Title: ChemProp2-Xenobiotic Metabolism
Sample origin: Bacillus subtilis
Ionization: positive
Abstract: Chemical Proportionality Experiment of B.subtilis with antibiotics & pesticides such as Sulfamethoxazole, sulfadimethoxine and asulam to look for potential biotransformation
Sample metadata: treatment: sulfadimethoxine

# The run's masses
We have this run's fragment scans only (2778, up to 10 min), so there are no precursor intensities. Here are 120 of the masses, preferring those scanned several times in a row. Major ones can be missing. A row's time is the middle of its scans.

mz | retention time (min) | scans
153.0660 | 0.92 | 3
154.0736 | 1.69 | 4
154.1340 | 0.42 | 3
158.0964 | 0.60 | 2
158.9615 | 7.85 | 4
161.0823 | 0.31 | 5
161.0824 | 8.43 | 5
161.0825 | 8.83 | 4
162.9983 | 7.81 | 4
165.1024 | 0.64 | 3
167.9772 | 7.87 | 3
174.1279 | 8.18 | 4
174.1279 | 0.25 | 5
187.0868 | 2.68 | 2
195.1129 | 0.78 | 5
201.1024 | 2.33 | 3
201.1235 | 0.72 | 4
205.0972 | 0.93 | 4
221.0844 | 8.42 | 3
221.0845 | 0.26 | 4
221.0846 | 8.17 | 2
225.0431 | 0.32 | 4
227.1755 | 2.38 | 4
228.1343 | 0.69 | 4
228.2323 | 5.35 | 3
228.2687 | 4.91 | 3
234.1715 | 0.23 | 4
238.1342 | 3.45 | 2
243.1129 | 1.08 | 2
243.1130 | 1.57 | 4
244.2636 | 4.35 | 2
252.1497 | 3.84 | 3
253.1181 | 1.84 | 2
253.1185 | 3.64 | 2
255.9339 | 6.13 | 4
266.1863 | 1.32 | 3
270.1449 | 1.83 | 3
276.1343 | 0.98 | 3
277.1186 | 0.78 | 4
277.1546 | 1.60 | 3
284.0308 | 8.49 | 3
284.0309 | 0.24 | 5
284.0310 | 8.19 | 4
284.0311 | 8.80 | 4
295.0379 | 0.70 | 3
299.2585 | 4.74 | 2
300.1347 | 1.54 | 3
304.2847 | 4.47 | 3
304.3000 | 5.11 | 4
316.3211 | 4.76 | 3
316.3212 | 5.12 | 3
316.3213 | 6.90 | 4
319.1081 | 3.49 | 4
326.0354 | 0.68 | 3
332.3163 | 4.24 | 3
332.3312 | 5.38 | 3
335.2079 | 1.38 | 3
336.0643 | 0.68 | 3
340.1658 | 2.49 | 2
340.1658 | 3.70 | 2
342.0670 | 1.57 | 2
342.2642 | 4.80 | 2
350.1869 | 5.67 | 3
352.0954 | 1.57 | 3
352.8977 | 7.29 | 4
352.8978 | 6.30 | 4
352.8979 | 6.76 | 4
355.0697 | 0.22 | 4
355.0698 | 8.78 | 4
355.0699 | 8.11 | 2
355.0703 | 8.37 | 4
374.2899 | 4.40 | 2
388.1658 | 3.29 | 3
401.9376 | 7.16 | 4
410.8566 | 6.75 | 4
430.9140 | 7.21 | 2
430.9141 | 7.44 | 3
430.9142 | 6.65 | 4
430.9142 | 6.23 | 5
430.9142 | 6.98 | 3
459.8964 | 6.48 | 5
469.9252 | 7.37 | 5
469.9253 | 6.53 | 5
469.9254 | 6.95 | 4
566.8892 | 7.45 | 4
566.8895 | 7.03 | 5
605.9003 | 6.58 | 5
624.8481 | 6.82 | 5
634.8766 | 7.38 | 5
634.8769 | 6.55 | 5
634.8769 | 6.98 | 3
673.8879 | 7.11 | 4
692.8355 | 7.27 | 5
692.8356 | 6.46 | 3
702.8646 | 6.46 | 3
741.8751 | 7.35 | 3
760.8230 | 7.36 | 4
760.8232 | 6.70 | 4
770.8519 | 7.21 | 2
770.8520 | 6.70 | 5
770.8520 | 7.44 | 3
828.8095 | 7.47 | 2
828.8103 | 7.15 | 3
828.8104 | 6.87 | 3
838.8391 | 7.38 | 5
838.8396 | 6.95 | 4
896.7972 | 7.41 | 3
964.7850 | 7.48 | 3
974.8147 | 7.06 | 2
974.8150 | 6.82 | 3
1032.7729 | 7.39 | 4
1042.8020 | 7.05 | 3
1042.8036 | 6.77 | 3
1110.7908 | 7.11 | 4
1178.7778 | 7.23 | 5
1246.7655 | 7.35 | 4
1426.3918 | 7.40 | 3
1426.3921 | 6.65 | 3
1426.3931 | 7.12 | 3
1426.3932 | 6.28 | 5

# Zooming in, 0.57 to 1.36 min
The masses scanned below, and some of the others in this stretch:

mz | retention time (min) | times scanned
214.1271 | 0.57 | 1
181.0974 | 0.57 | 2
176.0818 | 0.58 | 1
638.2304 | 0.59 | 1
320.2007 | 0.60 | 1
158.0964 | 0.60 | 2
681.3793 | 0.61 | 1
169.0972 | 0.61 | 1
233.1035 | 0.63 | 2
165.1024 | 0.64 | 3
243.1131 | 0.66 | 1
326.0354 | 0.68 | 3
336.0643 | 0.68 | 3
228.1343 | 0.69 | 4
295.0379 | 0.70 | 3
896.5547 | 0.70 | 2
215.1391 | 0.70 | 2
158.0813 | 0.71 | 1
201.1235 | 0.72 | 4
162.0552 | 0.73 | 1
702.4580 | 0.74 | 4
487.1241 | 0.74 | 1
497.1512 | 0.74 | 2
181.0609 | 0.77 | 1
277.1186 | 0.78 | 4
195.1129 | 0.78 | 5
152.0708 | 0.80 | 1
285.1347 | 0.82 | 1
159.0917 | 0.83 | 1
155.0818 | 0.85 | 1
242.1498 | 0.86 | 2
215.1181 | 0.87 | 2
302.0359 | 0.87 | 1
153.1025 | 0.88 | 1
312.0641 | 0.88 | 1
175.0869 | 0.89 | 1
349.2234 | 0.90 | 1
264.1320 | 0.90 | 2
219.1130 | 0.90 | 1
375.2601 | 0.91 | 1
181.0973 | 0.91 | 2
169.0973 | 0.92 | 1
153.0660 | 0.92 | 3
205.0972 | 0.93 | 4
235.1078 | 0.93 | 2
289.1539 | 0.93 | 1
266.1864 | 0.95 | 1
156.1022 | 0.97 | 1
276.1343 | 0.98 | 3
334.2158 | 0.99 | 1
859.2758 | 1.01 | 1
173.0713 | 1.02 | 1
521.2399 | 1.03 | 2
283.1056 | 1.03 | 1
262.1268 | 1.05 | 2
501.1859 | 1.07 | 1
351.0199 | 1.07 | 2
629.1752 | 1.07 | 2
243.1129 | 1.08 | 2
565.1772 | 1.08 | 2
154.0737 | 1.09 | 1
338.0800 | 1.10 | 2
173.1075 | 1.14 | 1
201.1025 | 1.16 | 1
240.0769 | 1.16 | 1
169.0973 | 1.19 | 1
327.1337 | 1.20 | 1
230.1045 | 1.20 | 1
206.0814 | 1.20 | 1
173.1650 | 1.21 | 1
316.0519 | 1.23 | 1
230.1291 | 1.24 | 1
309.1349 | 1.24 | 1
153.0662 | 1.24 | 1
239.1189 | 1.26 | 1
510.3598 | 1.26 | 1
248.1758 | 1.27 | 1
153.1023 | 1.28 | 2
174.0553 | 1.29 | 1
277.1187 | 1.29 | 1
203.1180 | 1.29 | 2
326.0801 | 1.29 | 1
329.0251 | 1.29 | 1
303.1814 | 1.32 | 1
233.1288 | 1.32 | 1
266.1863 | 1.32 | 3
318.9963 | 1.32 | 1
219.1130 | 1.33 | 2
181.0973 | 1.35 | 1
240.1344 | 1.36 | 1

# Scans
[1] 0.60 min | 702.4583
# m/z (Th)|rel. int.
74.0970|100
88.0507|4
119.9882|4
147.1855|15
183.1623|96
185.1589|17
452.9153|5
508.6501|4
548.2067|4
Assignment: Low-mass fragments fit 74.0970 C4H12N+. Formula candidates: C40H64NO9+, score 0.34. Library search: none.

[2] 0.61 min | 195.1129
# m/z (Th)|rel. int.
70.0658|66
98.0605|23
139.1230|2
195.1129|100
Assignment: Tentatively O=C1C2CCCN2C(=O)C2CCCN12 or a related isomer (C10H14N2O2, [M+H]+). Estimated probability 0.65.

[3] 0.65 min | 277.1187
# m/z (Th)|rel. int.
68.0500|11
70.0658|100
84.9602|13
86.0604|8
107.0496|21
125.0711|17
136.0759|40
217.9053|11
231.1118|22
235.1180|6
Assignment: C14H17N2O4+; most likely C14H16N2O4 as [M+H]+. No structure assigned. Estimated probability 0.84. Likely class: Carboxylic acids and derivatives.

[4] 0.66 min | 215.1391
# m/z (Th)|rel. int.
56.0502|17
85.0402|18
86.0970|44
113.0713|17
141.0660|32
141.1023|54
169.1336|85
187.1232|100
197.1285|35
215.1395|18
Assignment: Losses from the precursor: H2O to 197.1285, CH2O2 to 169.1336, C5H7NO3 to 86.0970. Assigned product ions: 197.1285 C10H17N2O2+, 169.1336 C9H17N2O+, 141.1023 C7H13N2O+, 141.0660 C6H9N2O2+, 86.0970 C5H12N+, 85.0402 C3H5N2O+. C10H19N2O3+; most likely C10H18N2O3 as [M+H]+. No structure assigned. Estimated probability 0.97.
Candidates for C10H18N2O3 [M+H]+, with the chance of each: 0.16 CC(C)CC1NC(=O)C(C(C)O)NC1=O; 0.10 3-butan-2-yl-6-(1-hydroxyethyl)piperazine-2,5-dione, CCC(C)C1NC(=O)C(C(C)O)NC1=O (in silico); 0.74 none of these

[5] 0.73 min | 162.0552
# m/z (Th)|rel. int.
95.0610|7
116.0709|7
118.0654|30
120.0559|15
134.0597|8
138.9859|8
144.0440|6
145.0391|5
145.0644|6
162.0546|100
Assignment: Losses from the precursor: H2O to 144.0440, CO to 134.0597, CO2 to 118.0654. C9H8NO2+; most likely C9H7NO2 as [M+H]+. No structure assigned.

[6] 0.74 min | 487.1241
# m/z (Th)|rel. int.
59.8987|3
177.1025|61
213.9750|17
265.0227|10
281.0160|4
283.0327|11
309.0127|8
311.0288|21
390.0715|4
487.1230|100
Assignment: Formula candidates: C21H25N2NaO8P+, score 0.51. Top candidate: [M+Na]+ of C21H25N2O8P. Under C21H25N2NaO8P+: peaks explained: 390.0715 C16H18NNaO7P+, 281.0160 C5H11N2NaO8P+, 213.9750 C3H5NO8P+, 177.1025 C10H13N2O+. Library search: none.

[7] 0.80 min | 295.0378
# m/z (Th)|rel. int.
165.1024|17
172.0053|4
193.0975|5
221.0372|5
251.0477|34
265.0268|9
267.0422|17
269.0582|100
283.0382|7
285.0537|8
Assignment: Losses from the precursor: CO to 267.0422, CO2 to 251.0477. No formula scored well. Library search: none.

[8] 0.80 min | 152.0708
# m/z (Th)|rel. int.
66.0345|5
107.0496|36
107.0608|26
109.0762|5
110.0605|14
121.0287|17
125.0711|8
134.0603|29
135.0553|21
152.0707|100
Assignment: Losses from the precursor: H2O to 134.0603, CH5N to 121.0287, C2H2O to 110.0605, CH3NO to 107.0496. C8H10NO2+; most likely C8H9NO2 as [M+H]+. No structure assigned. Estimated probability 0.74.

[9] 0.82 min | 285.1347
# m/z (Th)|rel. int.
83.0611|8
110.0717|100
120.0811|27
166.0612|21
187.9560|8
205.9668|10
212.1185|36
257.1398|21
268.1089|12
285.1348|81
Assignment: Losses from the precursor: NH3 to 268.1089, CO to 257.1398. [M+H]+ of C15H16N4O2; probably CYCLO(-HIS-PHE), O=C1NC(Cc2cnc[nH]2)C(=O)NC1Cc1ccccc1 or a near isomer. Estimated probability 0.71.

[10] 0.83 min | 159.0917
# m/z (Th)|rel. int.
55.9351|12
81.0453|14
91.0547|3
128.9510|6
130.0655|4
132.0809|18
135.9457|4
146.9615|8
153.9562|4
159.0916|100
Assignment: Losses from the precursor: HCN to 132.0809, C6H6 to 81.0453. Assigned ions: 132.0809 C9H10N+, 130.0655 C9H8N+, 91.0547 C7H7+, 81.0453 C4H5N2+. C10H11N2+; most likely C10H10N2 as [M+H]+. No structure assigned.

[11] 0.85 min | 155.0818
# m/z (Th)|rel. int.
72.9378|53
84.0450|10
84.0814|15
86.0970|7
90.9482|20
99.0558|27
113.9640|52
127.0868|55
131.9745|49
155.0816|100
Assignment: Losses from the precursor: CO to 127.0868. Tentative composition C7H11N2O2+.

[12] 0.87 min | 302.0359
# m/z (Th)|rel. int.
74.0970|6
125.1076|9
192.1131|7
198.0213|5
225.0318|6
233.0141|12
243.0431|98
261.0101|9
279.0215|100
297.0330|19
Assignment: Low-mass fragments fit 74.0970 C4H12N+. No formula scored well. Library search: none.

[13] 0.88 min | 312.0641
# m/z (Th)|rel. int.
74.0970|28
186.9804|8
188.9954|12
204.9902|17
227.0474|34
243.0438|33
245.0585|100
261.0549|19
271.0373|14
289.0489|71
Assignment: Low-mass fragments fit 74.0970 C4H12N+. No formula scored well. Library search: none.

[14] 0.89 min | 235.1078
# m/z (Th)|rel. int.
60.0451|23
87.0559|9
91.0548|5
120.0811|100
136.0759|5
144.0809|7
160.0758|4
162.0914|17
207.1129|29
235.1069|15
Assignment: Losses from the precursor: CO to 207.1129. Tentatively CYCLO(-PHE-SER), O=C1NC(Cc2ccccc2)C(=O)NC1CO or a related isomer (C12H14N2O3, [M+H]+). Estimated probability 0.62.

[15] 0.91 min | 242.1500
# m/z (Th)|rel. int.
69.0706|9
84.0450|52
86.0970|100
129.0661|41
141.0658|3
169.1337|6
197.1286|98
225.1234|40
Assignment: Losses from the precursor: NH3 to 225.1234, CH3NO to 197.1286. Fragment formulas: 225.1234 C11H17N2O3+, 197.1286 C10H17N2O2+, 129.0661 C5H9N2O2+, 86.0970 C5H12N+, 84.0450 C4H6NO+, 69.0706 C5H9+. Tentatively CC(C)CC1NC(=O)C(CCC(N)=O)NC1=O or a related isomer (C11H19N3O3, [M+H]+). Estimated probability 0.64.

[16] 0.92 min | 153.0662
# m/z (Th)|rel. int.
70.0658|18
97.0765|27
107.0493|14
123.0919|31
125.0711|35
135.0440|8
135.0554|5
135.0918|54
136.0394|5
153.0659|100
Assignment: Losses from the precursor: CO to 125.0711. Assigned ions: 136.0394 C7H6NO2+, 135.0554 C7H7N2O+, 125.0711 C6H9N2O+, 97.0765 C5H9N2+, 70.0658 C4H8N+. The ion is C7H9N2O2+.

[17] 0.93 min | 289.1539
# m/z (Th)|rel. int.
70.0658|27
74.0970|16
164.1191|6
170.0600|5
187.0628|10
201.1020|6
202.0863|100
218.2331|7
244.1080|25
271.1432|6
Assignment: Low-mass fragments fit 74.0970 C4H12N+. No formula scored well. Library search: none.

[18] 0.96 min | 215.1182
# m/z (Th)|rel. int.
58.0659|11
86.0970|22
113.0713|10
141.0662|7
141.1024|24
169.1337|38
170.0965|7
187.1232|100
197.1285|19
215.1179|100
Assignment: Losses from the precursor: CO to 187.1232. The ion is C13H15N2O+. This scan alone may not settle the call. Estimated probability 0.97.

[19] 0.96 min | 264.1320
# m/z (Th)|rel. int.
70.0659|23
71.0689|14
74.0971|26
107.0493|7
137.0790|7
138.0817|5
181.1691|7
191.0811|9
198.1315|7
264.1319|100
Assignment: Comes out with scan 15, and together they fit one molecule, C11H19N3O3, as [M+H]+ there and [M+Na]+ here. Tentatively CC(C)CC1NC(=O)C(CCC(N)=O)NC1=O or a related isomer (C11H19N3O3, [M+Na]+). This ion alone may not settle the call. Estimated probability 0.59.

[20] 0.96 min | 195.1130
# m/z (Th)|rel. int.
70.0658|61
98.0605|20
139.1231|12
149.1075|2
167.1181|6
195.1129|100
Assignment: [M+H]+ of C10H14N2O2; probably O=C1C2CCCN2C(=O)C2CCCN12 or a near isomer. Estimated probability 0.75.

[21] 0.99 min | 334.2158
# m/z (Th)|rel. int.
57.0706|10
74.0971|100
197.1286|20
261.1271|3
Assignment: Formula candidates: C15H32N3O3S+, score 0.56; C23H28NO+, score 0.08. Top candidate: [M+H]+ of C15H31N3O3S. Under C15H32N3O3S+: assigned product ions: 197.1286 C10H17N2O2+, 74.0971 C4H12N+, 57.0706 C4H9+. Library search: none.

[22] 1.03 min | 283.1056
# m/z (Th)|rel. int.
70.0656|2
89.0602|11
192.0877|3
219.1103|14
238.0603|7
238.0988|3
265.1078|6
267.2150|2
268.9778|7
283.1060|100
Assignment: The ion is C14H16N2NaO3+. This ion alone may not settle the call.

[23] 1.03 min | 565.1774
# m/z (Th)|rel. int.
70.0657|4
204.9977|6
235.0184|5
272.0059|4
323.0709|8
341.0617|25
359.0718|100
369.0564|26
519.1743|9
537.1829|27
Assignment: Losses from the precursor: CO to 537.1829. Formula candidates: C27H34ClN2O7S+, score 0.12. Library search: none.

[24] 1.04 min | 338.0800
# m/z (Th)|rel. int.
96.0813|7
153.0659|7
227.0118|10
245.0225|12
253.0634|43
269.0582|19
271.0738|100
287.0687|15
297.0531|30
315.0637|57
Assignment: Low-mass fragments fit 153.0659 C7H9N2O2+, 96.0813 C6H10N+. No formula scored well. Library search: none.

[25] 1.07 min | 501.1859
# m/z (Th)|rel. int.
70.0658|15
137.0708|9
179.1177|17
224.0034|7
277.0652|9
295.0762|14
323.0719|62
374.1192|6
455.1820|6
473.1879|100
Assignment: Low-mass fragments fit 137.0708 C7H9N2O+, 70.0658 C4H8N+. Often a marker: 70.0658 (proline immonium); isomers are possible. No formula scored well. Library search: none.

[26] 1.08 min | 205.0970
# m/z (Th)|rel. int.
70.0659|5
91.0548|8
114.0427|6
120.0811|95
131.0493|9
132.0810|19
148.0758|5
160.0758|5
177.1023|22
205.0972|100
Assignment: Losses from the precursor: CO to 177.1023. Peaks explained: 177.1023 C10H13N2O+, 160.0758 C10H10NO+, 132.0810 C9H10N+, 131.0493 C9H7O+, 120.0811 C8H10N+, 91.0548 C7H7+. Tentatively O=C1CNC(=O)C(Cc2ccccc2)N1 or a related isomer (C11H12N2O2, [M+H]+). Estimated probability 0.57. Likely class: Carboxylic acids and derivatives.

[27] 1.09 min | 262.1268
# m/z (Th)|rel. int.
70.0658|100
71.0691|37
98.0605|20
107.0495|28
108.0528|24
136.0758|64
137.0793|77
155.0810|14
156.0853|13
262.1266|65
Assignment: [M+H]+ of C14H16N2O3: cyclo(tyrosyl-prolyl), O=C1NC(Cc2ccc(O)cc2)C(=O)N2CCCC12, or an isomer much like it. The selected precursor is its M+1 isotope peak. Estimated probability 0.93.

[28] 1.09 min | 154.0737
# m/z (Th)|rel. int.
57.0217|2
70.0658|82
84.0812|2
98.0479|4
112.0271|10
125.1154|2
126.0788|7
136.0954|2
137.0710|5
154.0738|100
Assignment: Losses from the precursor: C3H6 to 112.0271. Low-mass fragments fit 137.0710 C7H9N2O+. No formula scored well. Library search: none.

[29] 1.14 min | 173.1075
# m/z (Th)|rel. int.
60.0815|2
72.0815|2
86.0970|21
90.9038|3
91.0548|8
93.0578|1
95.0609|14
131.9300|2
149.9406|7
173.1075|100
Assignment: Losses from the precursor: C6H6 to 95.0609. Fragment formulas: 95.0609 C5H7N2+, 91.0548 C7H7+. The ion is C11H13N2+.

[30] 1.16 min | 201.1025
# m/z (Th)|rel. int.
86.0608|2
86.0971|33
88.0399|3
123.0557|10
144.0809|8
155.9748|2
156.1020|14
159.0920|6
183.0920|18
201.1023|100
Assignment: Losses from the precursor: H2O to 183.0920, C2H2O to 159.0920, C6H6 to 123.0557. The ion is C12H13N2O+.

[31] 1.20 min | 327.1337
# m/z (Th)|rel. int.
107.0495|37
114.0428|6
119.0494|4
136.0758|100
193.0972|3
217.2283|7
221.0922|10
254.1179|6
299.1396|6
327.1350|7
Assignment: [M+H]+ of C18H18N2O4; probably O=C1NC(Cc2ccc(O)cc2)C(=O)NC1Cc1ccc(O)cc1 or a near isomer. Estimated probability 0.78. Likely class: Carboxylic acids and derivatives.

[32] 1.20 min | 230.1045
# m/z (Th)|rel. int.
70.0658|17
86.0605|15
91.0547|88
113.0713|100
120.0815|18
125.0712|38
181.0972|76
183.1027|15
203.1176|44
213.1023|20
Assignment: Tentative composition C10H17N2O2S+. The selected precursor is its M+1 isotope peak. Estimated probability 0.52.

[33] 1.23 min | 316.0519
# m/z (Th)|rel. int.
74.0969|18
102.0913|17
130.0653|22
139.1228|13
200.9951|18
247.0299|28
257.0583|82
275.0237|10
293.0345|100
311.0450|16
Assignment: Probably not a sample metabolite as such: iron adduct ion, FeC14H16N2O3+. Estimated probability 0.58.

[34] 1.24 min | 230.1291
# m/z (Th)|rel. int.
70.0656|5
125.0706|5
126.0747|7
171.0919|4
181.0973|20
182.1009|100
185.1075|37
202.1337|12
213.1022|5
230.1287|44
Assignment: Losses from the precursor: CO to 202.1337, CH3NO to 185.1075. Tentative composition C13H16N3O+. Some main peaks are unassigned, so the spectrum may be mixed.

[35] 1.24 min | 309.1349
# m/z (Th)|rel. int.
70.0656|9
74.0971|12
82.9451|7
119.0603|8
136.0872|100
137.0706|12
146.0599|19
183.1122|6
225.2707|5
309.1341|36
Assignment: Peaks explained: 146.0599 C9H8NO+, 137.0706 C7H9N2O+, 136.0872 C7H10N3+. C17H17N4O2+; most likely C17H16N4O2 as [M+H]+. No structure assigned. Estimated probability 0.73.

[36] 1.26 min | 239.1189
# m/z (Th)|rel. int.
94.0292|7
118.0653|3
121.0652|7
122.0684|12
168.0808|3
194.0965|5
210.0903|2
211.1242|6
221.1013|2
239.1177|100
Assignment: Losses from the precursor: CO to 211.1242. Low-mass fragments fit 121.0652 C8H9O+, 118.0653 C8H8N+, 94.0292 C5H4NO+. No formula scored well. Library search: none.

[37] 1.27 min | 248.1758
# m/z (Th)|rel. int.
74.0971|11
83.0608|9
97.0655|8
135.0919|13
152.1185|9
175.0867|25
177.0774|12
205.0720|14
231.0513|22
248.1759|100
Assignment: Low-mass fragments fit 152.1185 C8H14N3+, 135.0919 C8H11N2+, 97.0655 C6H9O+, 83.0608 C4H7N2+, 74.0971 C4H12N+. No formula scored well. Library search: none.

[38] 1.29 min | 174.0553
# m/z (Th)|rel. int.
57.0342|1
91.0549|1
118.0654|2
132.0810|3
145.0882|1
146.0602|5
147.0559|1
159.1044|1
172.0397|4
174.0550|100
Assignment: Losses from the precursor: CO to 146.0602. Assigned product ions: 146.0602 C9H8NO+, 118.0654 C8H8N+, 91.0549 C7H7+. Tentative composition C10H8NO2+.

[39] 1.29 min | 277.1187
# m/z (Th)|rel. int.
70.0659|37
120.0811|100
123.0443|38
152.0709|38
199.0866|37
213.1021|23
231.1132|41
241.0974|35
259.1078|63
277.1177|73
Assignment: Losses from the precursor: H2O to 259.1078, 2 H2O to 241.0974, CH2O2 to 231.1132, CH2O2 + H2O to 213.1021. Tentatively JS-3, O=C1NC(Cc2ccc(O)c(O)c2)C(=O)N2CCCC12 or a related isomer (C14H16N2O4, [M+H]+). Estimated probability 0.51.
Candidates for C14H16N2O4 [M+H]+, with the chance of each: 0.29 JS-3, O=C1NC(Cc2ccc(O)c(O)c2)C(=O)N2CCCC12; 0.71 none of these

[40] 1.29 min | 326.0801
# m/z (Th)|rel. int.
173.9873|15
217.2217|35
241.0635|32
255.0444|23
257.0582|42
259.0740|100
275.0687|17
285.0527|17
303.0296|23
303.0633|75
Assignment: Probably not a sample metabolite as such: iron adduct ion, FeC12H20N3O4+. Estimated probability 0.77.

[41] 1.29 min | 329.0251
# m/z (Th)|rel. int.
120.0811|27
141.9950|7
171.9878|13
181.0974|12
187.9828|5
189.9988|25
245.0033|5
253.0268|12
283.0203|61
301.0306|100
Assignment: Losses from the precursor: CO to 301.0306, CH2O2 to 283.0203. Low-mass fragments fit 120.0811 C8H10N+. Often a marker: 120.0811 (phenylalanine immonium); isomers are possible. No formula scored well. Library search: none.

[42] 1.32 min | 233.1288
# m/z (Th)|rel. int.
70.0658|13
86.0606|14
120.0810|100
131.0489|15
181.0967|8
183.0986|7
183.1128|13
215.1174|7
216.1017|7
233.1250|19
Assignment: C13H17N2O2+; most likely C13H16N2O2 as [M+H]+. No structure assigned. Estimated probability 0.82.
Candidates for C13H16N2O2 [M+H]+, with the chance of each: 0.09 NC(Cc1ccccc1)C(=O)N1CCCC1=O (in silico); 0.04 3-benzyl-1,6-dimethylpiperazine-2,5-dione, CC1C(=O)NC(Cc2ccccc2)C(=O)N1C; 0.87 none of these

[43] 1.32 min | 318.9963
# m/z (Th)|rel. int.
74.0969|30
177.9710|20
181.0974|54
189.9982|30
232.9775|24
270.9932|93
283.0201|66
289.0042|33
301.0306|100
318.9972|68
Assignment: Losses from the precursor: HCl to 283.0201, CH4S to 270.9932. Low-mass fragments fit 74.0969 C4H12N+. No formula scored well. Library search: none.

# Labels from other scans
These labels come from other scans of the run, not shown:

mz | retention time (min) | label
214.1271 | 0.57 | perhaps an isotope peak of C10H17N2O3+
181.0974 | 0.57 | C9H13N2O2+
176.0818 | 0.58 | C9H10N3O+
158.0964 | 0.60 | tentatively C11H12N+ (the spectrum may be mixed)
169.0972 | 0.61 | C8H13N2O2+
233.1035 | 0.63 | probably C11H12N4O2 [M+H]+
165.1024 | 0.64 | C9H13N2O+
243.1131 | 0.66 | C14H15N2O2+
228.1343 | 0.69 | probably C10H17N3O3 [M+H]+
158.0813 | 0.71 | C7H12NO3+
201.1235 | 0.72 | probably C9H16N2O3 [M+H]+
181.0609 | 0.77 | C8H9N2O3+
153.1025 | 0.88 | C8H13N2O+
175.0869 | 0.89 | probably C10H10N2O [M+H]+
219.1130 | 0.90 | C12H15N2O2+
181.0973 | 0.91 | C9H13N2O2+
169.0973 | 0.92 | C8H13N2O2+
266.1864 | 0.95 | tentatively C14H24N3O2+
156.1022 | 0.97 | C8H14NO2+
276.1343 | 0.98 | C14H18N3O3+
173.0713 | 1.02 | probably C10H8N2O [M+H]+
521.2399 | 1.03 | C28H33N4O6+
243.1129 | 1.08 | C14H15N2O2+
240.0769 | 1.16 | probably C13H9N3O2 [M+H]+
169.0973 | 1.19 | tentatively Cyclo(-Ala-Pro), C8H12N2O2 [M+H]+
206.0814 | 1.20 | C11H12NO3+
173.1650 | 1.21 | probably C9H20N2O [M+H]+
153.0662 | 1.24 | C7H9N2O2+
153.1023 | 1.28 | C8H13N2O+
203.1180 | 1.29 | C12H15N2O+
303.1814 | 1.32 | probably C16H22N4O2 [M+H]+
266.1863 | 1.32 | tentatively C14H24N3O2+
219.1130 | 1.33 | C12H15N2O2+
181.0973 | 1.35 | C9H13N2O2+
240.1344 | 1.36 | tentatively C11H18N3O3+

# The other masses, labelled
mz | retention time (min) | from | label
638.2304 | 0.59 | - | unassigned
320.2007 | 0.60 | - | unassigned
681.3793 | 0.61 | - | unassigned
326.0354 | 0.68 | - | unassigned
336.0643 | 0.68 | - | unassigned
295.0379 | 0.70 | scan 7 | unassigned
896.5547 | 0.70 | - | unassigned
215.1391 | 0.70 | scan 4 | probably C10H18N2O3 [M+H]+
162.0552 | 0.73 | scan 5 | probably C9H7NO2 [M+H]+
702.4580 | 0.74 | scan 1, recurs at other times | unassigned (perhaps background, or a peak's tail)
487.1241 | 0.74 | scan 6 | unassigned
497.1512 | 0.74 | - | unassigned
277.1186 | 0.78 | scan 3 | probably C14H16N2O4 [M+H]+
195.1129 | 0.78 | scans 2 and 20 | likely O=C1C2CCCN2C(=O)C2CCCN12 or an isomer, C10H14N2O2 [M+H]+
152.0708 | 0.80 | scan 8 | probably C8H9NO2 [M+H]+
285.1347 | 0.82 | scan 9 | likely CYCLO(-HIS-PHE) or an isomer, C15H16N4O2 [M+H]+
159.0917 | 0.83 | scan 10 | probably C10H10N2 [M+H]+
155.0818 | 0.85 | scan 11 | tentatively C7H11N2O2+
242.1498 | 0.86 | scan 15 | tentatively CC(C)CC1NC(=O)C(CCC(N)=O)NC1=O or an isomer, C11H19N3O3 [M+H]+
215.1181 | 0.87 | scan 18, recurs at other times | probably C13H15N2O+ (perhaps background, or a peak's tail)
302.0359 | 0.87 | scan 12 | unassigned
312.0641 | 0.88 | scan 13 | unassigned
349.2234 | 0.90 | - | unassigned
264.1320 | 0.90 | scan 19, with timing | probably [M+Na]+ of the molecule that gives 242.1498 (tentatively CC(C)CC1NC(=O)C(CCC(N)=O)NC1=O or an isomer)
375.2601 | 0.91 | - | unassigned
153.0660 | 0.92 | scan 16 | probably C7H9N2O2+
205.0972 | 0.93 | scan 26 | tentatively O=C1CNC(=O)C(Cc2ccccc2)N1 or an isomer, C11H12N2O2 [M+H]+
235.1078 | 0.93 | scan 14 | tentatively CYCLO(-PHE-SER) or an isomer, C12H14N2O3 [M+H]+
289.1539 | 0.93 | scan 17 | unassigned
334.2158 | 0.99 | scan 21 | unassigned
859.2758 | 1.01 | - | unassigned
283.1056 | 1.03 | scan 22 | probably C14H16N2NaO3+
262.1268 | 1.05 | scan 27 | perhaps an isotope peak of C14H17N2O3+
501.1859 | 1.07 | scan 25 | unassigned
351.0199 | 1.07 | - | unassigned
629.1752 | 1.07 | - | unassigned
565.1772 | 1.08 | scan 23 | unassigned
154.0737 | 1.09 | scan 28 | unassigned
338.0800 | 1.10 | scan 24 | unassigned
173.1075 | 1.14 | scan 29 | probably C11H13N2+
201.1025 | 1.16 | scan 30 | probably C12H13N2O+
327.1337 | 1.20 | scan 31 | likely O=C1NC(Cc2ccc(O)cc2)C(=O)NC1Cc1ccc(O)cc1 or an isomer, C18H18N2O4 [M+H]+
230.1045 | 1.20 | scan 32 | perhaps an isotope peak of C10H17N2O2S+
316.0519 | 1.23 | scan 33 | probably an iron adduct ion
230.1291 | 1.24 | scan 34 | tentatively C13H16N3O+ (the spectrum may be mixed)
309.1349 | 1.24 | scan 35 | probably C17H16N4O2 [M+H]+
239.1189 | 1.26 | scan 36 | unassigned
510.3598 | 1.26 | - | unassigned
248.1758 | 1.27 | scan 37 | unassigned
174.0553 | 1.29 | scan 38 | tentatively C10H8NO2+
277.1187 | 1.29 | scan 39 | tentatively JS-3 or an isomer, C14H16N2O4 [M+H]+
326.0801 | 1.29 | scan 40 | probably an iron adduct ion
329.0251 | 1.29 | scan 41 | unassigned
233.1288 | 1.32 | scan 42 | probably C13H16N2O2 [M+H]+
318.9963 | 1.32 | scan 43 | unassigned

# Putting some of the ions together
- At 0.86 min, 2 masses probably come from one molecule, tentatively CC(C)CC1NC(=O)C(CCC(N)=O)NC1=O or an isomer (C11H19N3O3): 242.1498 [M+H]+ and 264.1320 [M+Na]+.